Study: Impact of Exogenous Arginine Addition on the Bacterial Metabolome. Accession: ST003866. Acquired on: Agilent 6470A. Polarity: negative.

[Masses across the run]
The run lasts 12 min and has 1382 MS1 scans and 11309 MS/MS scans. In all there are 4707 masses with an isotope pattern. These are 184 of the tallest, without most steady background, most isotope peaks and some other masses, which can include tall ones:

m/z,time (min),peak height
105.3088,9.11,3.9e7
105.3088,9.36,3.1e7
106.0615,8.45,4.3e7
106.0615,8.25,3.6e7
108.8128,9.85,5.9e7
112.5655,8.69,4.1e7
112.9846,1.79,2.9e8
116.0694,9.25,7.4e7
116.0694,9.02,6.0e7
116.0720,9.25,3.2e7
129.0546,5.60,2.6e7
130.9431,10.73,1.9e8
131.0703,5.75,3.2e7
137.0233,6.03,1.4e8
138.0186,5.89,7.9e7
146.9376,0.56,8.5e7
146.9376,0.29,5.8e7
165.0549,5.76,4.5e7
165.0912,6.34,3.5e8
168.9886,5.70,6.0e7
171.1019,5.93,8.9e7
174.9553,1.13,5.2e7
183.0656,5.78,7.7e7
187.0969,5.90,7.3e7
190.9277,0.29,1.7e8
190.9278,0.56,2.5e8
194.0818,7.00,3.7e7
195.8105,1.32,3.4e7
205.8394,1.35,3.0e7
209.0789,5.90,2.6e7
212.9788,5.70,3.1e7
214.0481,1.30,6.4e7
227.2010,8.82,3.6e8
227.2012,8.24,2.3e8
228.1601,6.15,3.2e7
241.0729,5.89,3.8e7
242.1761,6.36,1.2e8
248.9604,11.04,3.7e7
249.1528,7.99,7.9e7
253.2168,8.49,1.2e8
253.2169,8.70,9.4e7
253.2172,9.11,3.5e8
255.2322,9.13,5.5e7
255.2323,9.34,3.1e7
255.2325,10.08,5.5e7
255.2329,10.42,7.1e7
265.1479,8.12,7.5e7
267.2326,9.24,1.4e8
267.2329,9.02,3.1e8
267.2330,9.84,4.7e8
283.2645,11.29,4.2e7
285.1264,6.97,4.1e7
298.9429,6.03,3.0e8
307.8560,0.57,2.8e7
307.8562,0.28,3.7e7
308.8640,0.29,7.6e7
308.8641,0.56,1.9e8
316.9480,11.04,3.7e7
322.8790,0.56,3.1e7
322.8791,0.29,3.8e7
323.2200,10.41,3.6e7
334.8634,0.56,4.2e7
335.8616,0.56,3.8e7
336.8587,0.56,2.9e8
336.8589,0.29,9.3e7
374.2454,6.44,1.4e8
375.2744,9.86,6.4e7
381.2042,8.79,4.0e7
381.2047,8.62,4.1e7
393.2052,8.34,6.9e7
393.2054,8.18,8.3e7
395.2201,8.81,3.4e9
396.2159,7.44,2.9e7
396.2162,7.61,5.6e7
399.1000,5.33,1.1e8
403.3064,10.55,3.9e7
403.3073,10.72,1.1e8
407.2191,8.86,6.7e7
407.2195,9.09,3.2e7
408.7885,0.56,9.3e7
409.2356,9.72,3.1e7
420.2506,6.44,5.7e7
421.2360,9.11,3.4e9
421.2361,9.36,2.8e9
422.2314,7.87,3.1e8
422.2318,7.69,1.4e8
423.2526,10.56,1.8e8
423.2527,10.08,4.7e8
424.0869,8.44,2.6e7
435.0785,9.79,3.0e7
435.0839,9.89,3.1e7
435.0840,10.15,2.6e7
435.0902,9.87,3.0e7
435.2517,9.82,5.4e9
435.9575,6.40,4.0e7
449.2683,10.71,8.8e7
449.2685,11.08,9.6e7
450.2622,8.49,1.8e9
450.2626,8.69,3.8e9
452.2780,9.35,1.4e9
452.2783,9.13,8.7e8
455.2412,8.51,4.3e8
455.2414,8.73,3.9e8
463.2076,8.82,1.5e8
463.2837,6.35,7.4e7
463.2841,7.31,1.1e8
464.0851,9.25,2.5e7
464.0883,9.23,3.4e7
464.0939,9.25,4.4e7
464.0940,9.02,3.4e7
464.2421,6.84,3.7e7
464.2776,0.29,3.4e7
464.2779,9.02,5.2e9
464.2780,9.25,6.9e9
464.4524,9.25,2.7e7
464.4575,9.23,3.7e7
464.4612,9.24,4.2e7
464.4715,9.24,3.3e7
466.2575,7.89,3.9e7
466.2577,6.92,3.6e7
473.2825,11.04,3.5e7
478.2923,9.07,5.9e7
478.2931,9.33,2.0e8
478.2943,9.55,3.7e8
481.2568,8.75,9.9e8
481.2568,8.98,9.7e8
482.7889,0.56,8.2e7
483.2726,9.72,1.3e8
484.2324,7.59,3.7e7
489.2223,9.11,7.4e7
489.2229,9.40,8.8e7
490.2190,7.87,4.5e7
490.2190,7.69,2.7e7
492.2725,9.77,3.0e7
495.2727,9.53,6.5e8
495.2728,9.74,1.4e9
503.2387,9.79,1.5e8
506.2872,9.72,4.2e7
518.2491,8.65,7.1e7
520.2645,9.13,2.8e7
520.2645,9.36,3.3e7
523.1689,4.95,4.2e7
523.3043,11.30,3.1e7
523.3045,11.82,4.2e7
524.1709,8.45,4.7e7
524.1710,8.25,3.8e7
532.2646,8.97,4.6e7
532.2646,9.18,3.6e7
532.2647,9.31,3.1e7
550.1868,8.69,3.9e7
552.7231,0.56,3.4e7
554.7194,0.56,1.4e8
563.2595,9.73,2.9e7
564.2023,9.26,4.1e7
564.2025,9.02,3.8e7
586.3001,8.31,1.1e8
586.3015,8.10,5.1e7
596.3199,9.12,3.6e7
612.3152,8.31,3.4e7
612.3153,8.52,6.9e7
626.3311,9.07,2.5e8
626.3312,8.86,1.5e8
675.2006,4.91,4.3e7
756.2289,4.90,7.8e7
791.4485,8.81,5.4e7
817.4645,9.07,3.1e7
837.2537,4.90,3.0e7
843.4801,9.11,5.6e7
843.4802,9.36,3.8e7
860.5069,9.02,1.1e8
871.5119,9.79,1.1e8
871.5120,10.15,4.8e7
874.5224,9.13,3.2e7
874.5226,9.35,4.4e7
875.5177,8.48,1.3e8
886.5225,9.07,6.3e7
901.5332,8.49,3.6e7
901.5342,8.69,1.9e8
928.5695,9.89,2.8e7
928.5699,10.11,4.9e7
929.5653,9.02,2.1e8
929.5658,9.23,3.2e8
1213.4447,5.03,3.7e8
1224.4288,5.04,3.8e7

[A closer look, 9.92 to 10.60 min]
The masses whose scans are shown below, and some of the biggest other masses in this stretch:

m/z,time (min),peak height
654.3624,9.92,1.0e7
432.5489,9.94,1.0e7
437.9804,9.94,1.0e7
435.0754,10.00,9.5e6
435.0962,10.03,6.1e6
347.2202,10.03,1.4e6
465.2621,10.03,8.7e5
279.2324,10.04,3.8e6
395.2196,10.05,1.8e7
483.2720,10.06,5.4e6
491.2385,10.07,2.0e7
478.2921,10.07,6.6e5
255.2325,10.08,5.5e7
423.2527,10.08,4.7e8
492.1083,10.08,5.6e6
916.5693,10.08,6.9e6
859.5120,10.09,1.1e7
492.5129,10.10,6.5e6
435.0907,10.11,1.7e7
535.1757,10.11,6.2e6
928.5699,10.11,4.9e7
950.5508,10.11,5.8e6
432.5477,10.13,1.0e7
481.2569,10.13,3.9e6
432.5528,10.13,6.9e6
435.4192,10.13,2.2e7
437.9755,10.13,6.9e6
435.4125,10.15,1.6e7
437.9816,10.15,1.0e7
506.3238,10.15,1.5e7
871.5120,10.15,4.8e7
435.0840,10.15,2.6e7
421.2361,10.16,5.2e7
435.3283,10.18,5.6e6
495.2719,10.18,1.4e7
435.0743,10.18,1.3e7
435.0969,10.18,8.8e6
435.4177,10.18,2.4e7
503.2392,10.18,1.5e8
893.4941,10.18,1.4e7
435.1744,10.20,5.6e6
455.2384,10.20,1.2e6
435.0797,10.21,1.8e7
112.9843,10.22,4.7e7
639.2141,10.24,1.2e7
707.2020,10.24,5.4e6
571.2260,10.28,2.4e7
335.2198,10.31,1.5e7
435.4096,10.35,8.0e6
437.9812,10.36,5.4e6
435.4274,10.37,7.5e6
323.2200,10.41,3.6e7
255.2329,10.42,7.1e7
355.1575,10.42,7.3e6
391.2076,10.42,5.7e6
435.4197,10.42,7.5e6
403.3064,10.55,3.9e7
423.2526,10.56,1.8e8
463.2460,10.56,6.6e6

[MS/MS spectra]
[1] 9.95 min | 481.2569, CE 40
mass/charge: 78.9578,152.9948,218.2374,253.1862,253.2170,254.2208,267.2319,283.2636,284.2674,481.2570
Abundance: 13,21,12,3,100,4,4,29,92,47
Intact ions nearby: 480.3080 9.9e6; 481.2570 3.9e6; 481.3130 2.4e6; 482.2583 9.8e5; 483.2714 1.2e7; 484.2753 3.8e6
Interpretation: [M-H]- of LPG 16:1, C22H43O9P (rule-based lipid annotation).
Assigned peaks:
  m/z 481.2570 precursor
  m/z 253.2170 C16H29O2-
  m/z 152.9948 C3H6O5P-
  m/z 78.9578 O3P-

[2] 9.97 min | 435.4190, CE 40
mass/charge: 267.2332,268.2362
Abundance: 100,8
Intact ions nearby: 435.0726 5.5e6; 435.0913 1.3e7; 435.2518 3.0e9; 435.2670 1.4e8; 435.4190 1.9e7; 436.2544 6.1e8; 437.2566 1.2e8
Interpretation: Tentative formulas, best first: C29H55O2- 0.81. If right, neutral C29H56O2, [M-H]-. The spectrum may be mixed.

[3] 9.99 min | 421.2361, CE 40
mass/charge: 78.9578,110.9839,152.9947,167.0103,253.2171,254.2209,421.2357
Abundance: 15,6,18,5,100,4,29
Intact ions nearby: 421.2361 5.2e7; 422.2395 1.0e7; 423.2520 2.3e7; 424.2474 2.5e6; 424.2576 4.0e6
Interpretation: Ion C20H38O7P-, likely [M-H]- of C20H39O7P; structure open. Estimated probability 0.97.
Assigned peaks:
  m/z 421.2357 precursor
  m/z 253.2171 C16H29O2-
  m/z 167.0103 C4H8O5P-
  m/z 152.9947 C3H6O5P-
  m/z 110.9839 CH4O4P-
  m/z 78.9578 O3P-
Possible structures for C20H39O7P [M-H]- (probability):
  CCCCCCC=CCCCCCCCC(=O)OCC(O)COP(=O)(O)OC (in silico), p=17%
  CCCCCCC=CCCCCCCCC(=O)OC(CO)COP(=O)(O)OC (in silico), p=4%
  something else, p=79%

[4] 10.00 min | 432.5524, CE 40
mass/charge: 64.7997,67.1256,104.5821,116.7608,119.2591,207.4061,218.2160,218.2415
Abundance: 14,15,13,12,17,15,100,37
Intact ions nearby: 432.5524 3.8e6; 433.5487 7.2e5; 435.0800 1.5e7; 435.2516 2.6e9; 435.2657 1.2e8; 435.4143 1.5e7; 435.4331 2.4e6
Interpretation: Likely inorganic or metal-containing ion. A better scan would help confirm this. Estimated probability 0.72.

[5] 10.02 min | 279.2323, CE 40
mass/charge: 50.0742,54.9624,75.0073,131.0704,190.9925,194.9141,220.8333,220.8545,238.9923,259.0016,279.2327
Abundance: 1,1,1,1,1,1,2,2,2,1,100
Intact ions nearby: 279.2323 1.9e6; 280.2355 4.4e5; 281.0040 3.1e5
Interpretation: Tentative composition C18H31O2-.

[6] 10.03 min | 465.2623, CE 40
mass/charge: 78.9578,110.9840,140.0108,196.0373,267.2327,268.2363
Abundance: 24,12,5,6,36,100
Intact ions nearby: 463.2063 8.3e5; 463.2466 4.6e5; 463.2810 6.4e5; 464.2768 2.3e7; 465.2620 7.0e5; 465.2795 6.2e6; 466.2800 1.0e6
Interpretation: Tentative composition C22H42O8P-. Another ion of the same compound would help confirm this. The spectrum may be mixed.

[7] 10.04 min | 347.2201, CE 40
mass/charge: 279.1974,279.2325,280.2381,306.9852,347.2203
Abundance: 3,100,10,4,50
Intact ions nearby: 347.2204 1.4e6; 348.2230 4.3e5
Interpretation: Tentative composition C19H32NaO4-. Another ion of the same compound would help confirm this. Estimated probability 0.65.
Assigned peaks:
  m/z 347.2203 precursor
  m/z 279.2325 C18H31O2- loss of CHNaO2

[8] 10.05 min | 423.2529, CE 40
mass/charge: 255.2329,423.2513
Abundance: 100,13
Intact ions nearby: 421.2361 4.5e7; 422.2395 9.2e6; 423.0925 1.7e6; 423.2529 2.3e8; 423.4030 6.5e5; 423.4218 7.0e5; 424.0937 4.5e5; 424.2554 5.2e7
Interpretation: [M-H]- of C20H41O7P; a weak lead is CCCCCCCCCCCCCCCC(=O)OCC(O)COP(=O)(O)OC or something close to it. Estimated probability 0.56. Class: Glycerophospholipids.
Assigned peaks:
  m/z 423.2513 precursor
  m/z 255.2329 C16H31O2-

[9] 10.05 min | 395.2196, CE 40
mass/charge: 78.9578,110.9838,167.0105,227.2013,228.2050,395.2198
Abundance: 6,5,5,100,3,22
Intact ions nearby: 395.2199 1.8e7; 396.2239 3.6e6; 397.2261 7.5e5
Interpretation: Ion C18H36O7P-, likely [M-H]- of C18H37O7P; structure open. Estimated probability 0.98.
Assigned peaks:
  m/z 395.2198 precursor
  m/z 227.2013 C14H27O2-
  m/z 167.0105 C4H8O5P-
  m/z 110.9838 CH4O4P-
  m/z 78.9578 O3P-
Possible structures for C18H37O7P [M-H]- (probability):
  CCCCCCCCCCCCCC(=O)OCC(O)COP(=O)(O)OC (in silico), p=14%
  (2-methoxy-3-phosphonooxypropyl) tetradecanoate, CCCCCCCCCCCCCC(=O)OCC(COP(=O)(O)O)OC, p=5%
  CCCCCCCCCCCCCC(=O)OC(CO)COP(=O)(O)OC (in silico), p=4%
  something else, p=77%

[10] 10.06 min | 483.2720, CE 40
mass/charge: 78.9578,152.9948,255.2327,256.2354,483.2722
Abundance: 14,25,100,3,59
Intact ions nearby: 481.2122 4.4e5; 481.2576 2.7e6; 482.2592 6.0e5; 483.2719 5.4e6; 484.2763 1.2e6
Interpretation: Level 3: LPG 16:0 | C22H45O9P | [M-H]-. The spectrum gives chain length, not branching or attachment site.
Assigned peaks:
  m/z 483.2722 precursor
  m/z 255.2327 C16H31O2-
  m/z 152.9948 C3H6O5P-
  m/z 78.9578 O3P-

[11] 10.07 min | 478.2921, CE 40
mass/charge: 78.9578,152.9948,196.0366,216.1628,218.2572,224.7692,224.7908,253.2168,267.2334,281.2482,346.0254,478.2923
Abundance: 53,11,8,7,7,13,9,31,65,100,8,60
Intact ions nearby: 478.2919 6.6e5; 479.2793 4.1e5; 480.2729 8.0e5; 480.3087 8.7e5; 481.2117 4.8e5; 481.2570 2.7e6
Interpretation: lysophosphatidylethanolamine; LPE 18:1; C23H46NO7P; [M-H]-. The chain is known only by its carbons and double bonds.
Assigned peaks:
  m/z 478.2923 precursor
  m/z 281.2482 C18H33O2-
  m/z 267.2334 C17H31O2-
  m/z 253.2168 C16H29O2-
  m/z 196.0366 C5H11NO5P-
  m/z 152.9948 C3H6O5P-
  m/z 78.9578 O3P-

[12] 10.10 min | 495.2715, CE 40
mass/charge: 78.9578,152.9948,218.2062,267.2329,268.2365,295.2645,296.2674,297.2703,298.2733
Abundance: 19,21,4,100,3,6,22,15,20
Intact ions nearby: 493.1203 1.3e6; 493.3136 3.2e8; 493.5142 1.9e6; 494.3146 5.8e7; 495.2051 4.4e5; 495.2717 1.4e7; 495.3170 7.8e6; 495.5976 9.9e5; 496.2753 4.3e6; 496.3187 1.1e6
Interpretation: lysophosphatidylglycerol; LPG 17:1; C23H45O9P; [M-H]-.
Assigned peaks:
  m/z 267.2329 C17H31O2-
  m/z 152.9948 C3H6O5P-
  m/z 78.9578 O3P-

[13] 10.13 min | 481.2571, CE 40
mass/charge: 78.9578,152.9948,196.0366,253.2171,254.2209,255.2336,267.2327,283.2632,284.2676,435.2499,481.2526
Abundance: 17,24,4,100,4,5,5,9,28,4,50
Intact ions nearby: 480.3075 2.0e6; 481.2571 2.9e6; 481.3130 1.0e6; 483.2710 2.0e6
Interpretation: [M-H]- of LPG 16:1, C22H43O9P (rule-based lipid annotation). Double-bond position and branching are not determined.
Assigned peaks:
  m/z 481.2526 precursor
  m/z 255.2336 C16H31O2-
  m/z 253.2171 C16H29O2-
  m/z 152.9948 C3H6O5P-
  m/z 78.9578 O3P-

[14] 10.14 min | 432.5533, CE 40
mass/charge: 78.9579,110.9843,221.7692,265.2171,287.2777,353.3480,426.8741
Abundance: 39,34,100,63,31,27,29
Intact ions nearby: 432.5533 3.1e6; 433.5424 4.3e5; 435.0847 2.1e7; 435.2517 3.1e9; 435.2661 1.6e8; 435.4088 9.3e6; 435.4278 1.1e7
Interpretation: Likely inorganic or metal-containing ion. A better scan would help confirm this. Estimated probability 0.76.

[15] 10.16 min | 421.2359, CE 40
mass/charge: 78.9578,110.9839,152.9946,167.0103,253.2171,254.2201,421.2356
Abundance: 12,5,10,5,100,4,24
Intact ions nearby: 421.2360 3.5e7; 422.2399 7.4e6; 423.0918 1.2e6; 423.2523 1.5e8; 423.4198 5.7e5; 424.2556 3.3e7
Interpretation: Ion C20H38O7P-, likely [M-H]- of C20H39O7P; structure open. Estimated probability 0.97.
Assigned peaks:
  m/z 421.2356 precursor
  m/z 253.2171 C16H29O2-
  m/z 167.0103 C4H8O5P-
  m/z 152.9946 C3H6O5P-
  m/z 110.9839 CH4O4P-
  m/z 78.9578 O3P-
Possible structures for C20H39O7P [M-H]- (probability):
  CCCCCCC=CCCCCCCCC(=O)OCC(O)COP(=O)(O)OC (in silico), p=17%
  CCCCCCC=CCCCCCCCC(=O)OC(CO)COP(=O)(O)OC (in silico), p=4%
  something else, p=79%

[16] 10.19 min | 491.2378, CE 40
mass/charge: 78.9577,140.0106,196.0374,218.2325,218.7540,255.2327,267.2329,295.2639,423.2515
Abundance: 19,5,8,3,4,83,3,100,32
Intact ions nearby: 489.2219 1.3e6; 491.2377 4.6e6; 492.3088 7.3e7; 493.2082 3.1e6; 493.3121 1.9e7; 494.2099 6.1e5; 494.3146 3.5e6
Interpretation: Elutes with scan 8, and the two masses fit one molecule, C20H41O7P, as [M-H]- there and [M-H+HCOONa]- here. That would make the ion C21H41NaO9P-.
Assigned peaks:
  m/z 423.2515 C20H40O7P- loss of CHNaO2
  m/z 295.2639 C19H35O2-
  m/z 255.2327 C16H31O2-
  m/z 78.9577 O3P-

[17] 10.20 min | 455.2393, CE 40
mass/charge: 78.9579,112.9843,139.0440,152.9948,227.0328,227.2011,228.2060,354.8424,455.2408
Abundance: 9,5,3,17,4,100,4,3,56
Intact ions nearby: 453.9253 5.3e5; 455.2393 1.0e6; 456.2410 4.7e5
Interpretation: LPG 14:0, C20H41O9P, [M-H]-; lysophosphatidylglycerol by its class-specific fragments. Branching and the place of the chain on the backbone are not determined.
Assigned peaks:
  m/z 455.2408 precursor
  m/z 227.2011 C14H27O2-
  m/z 152.9948 C3H6O5P-
  m/z 78.9579 O3P-

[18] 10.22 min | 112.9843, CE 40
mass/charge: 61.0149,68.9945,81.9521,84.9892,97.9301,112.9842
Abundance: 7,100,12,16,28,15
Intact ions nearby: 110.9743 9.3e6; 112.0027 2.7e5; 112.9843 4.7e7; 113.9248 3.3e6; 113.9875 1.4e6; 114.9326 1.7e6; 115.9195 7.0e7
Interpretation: [M-H]- of C2HF3O2; a weak lead is Trifluoroacetic acid, O=C(O)C(F)(F)F or something close to it. Estimated probability 0.52.
Assigned peaks:
  m/z 112.9842 precursor
  m/z 84.9892 CF3O- loss of CO
  m/z 68.9945 CF3- loss of CO2
Possible structures for C2HF3O2 [M-H]- (probability):
  Trifluoroacetic acid, O=C(O)C(F)(F)F, p=48%
  something else, p=52%

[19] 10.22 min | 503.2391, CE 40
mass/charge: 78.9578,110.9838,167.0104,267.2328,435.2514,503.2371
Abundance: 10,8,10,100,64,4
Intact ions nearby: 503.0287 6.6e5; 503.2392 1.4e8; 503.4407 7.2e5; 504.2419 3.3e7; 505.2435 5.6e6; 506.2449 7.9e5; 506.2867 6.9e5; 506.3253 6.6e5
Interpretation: Probably LPA 18:1, C21H41O7P, as [M-H+HCOONa]-. Another ion of the same compound would help confirm this. Estimated probability 0.79.
Assigned peaks:
  m/z 503.2371 precursor
  m/z 435.2514 C21H40O7P- loss of CHNaO2
  m/z 267.2328 C17H31O2-
  m/z 78.9578 O3P-

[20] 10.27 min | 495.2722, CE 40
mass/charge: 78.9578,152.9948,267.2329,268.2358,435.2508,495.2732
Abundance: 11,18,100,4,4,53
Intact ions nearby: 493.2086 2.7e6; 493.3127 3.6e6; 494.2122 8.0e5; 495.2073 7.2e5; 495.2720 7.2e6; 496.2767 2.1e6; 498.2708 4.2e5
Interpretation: lysophosphatidylglycerol; LPG 17:1; C23H45O9P; [M-H]-.
Assigned peaks:
  m/z 495.2732 precursor
  m/z 267.2329 C17H31O2-
  m/z 152.9948 C3H6O5P-
  m/z 78.9578 O3P-

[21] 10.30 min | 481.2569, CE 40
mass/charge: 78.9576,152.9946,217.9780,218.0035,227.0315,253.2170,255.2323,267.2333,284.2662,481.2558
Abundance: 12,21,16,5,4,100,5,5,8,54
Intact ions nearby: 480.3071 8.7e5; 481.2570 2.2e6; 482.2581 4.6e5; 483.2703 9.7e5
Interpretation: lysophosphatidylglycerol; LPG 16:1; C22H43O9P; [M-H]-. Double-bond position and branching are not determined.
Assigned peaks:
  m/z 481.2558 precursor
  m/z 255.2323 C16H31O2-
  m/z 253.2170 C16H29O2-
  m/z 152.9946 C3H6O5P-
  m/z 78.9576 O3P-

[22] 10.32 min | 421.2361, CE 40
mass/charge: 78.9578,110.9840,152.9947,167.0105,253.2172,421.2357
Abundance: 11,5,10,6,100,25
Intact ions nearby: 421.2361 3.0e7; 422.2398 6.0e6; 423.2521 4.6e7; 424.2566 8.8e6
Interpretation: Ion C20H38O7P-, likely [M-H]- of C20H39O7P; structure open. Estimated probability 0.97.
Assigned peaks:
  m/z 421.2357 precursor
  m/z 253.2172 C16H29O2-
  m/z 167.0105 C4H8O5P-
  m/z 152.9947 C3H6O5P-
  m/z 110.9840 CH4O4P-
  m/z 78.9578 O3P-
Possible structures for C20H39O7P [M-H]- (probability):
  CCCCCCC=CCCCCCCCC(=O)OCC(O)COP(=O)(O)OC (in silico), p=17%
  CCCCCCC=CCCCCCCCC(=O)OC(CO)COP(=O)(O)OC (in silico), p=4%
  something else, p=79%

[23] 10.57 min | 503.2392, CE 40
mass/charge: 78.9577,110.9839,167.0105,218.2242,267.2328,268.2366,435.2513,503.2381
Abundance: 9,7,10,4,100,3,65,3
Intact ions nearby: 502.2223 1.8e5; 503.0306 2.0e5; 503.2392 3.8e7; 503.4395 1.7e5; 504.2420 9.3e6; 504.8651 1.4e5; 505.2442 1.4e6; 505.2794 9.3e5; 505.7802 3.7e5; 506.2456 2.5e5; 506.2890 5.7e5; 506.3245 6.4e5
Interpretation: Probably LPA 18:1, C21H41O7P, as [M-H+HCOONa]-. Another ion of the same compound would help confirm this. Estimated probability 0.80.
Assigned peaks:
  m/z 503.2381 precursor
  m/z 435.2513 C21H40O7P- loss of CHNaO2
  m/z 267.2328 C17H31O2-
  m/z 78.9577 O3P-

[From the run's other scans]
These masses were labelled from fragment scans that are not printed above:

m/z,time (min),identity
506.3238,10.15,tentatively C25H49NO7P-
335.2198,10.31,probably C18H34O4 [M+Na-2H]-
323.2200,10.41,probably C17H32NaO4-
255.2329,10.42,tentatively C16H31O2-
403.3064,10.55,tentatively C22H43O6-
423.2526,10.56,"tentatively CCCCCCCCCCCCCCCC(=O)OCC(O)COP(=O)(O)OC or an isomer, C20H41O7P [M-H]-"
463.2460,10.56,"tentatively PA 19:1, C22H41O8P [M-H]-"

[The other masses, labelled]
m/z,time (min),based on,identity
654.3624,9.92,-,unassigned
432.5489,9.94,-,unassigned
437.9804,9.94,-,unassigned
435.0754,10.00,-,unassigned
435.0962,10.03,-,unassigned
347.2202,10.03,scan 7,tentatively C19H32NaO4-
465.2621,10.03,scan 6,tentatively C22H42O8P- (the spectrum may be mixed)
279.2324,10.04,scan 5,tentatively C18H31O2-
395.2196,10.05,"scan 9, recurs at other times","probably C18H37O7P [M-H]- (perhaps background, or a peak's tail)"
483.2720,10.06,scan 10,"LPG 16:0, C22H45O9P [M-H]-"
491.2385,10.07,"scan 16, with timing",probably [M-H+HCOONa]- of the molecule that gives 423.2527 (tentatively CCCCCCCCCCCCCCCC(=O)OCC(O)COP(=O)(O)OC or an isomer)
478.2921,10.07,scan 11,"LPE 18:1, C23H46NO7P [M-H]-"
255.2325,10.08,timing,probably an in-source fragment of the molecule that gives 423.2527 (tentatively CCCCCCCCCCCCCCCC(=O)OCC(O)COP(=O)(O)OC or an isomer)
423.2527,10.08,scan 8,"tentatively CCCCCCCCCCCCCCCC(=O)OCC(O)COP(=O)(O)OC or an isomer, C20H41O7P [M-H]-"
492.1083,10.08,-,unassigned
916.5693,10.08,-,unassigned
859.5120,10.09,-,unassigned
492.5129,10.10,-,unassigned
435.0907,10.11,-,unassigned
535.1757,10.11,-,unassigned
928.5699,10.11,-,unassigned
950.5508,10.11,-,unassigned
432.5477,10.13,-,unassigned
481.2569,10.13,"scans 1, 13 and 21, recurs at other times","LPG 16:1, C22H43O9P [M-H]- (perhaps background, or a peak's tail)"
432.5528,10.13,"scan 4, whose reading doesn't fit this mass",unassigned
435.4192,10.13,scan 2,unassigned
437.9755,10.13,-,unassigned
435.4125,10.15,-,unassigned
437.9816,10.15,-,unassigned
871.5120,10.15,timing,probably [2M-H]- of the molecule that gives 503.2392 (likely LPA 18:1)
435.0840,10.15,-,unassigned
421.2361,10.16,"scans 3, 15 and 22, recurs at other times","probably C20H39O7P [M-H]- (perhaps background, or a peak's tail)"
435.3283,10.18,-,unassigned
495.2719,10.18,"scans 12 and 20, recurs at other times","LPG 17:1, C23H45O9P [M-H]- (perhaps background, or a peak's tail)"
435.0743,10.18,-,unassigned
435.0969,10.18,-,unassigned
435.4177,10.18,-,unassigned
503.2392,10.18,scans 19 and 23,"likely LPA 18:1, C21H41O7P [M-H+HCOONa]-"
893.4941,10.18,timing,probably [2M+Na-2H]- of the molecule that gives 503.2392 (likely LPA 18:1)
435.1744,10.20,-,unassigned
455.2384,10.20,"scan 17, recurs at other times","LPG 14:0, C20H41O9P [M-H]- (perhaps background, or a peak's tail)"
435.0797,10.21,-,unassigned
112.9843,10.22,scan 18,"tentatively Trifluoroacetic acid or an isomer, C2HF3O2 [M-H]-, usually a lab contaminant"
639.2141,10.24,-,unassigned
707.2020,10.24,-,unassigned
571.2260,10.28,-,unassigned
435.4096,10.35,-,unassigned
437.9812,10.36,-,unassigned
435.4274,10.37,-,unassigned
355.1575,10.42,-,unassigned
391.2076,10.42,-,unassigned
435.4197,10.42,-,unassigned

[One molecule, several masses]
- At 10.08 min, 3 masses probably come from one molecule, tentatively CCCCCCCCCCCCCCCC(=O)OCC(O)COP(=O)(O)OC or an isomer (C20H41O7P): 423.2527 [M-H]-, 491.2385 [M-H+HCOONa]- and 255.2325 fragment.
- At 10.18 min, 3 masses probably come from one molecule, likely LPA 18:1 (C21H41O7P): 503.2392 [M-H+HCOONa]-, 871.5120 [2M-H]- and 893.4941 [2M+Na-2H]-.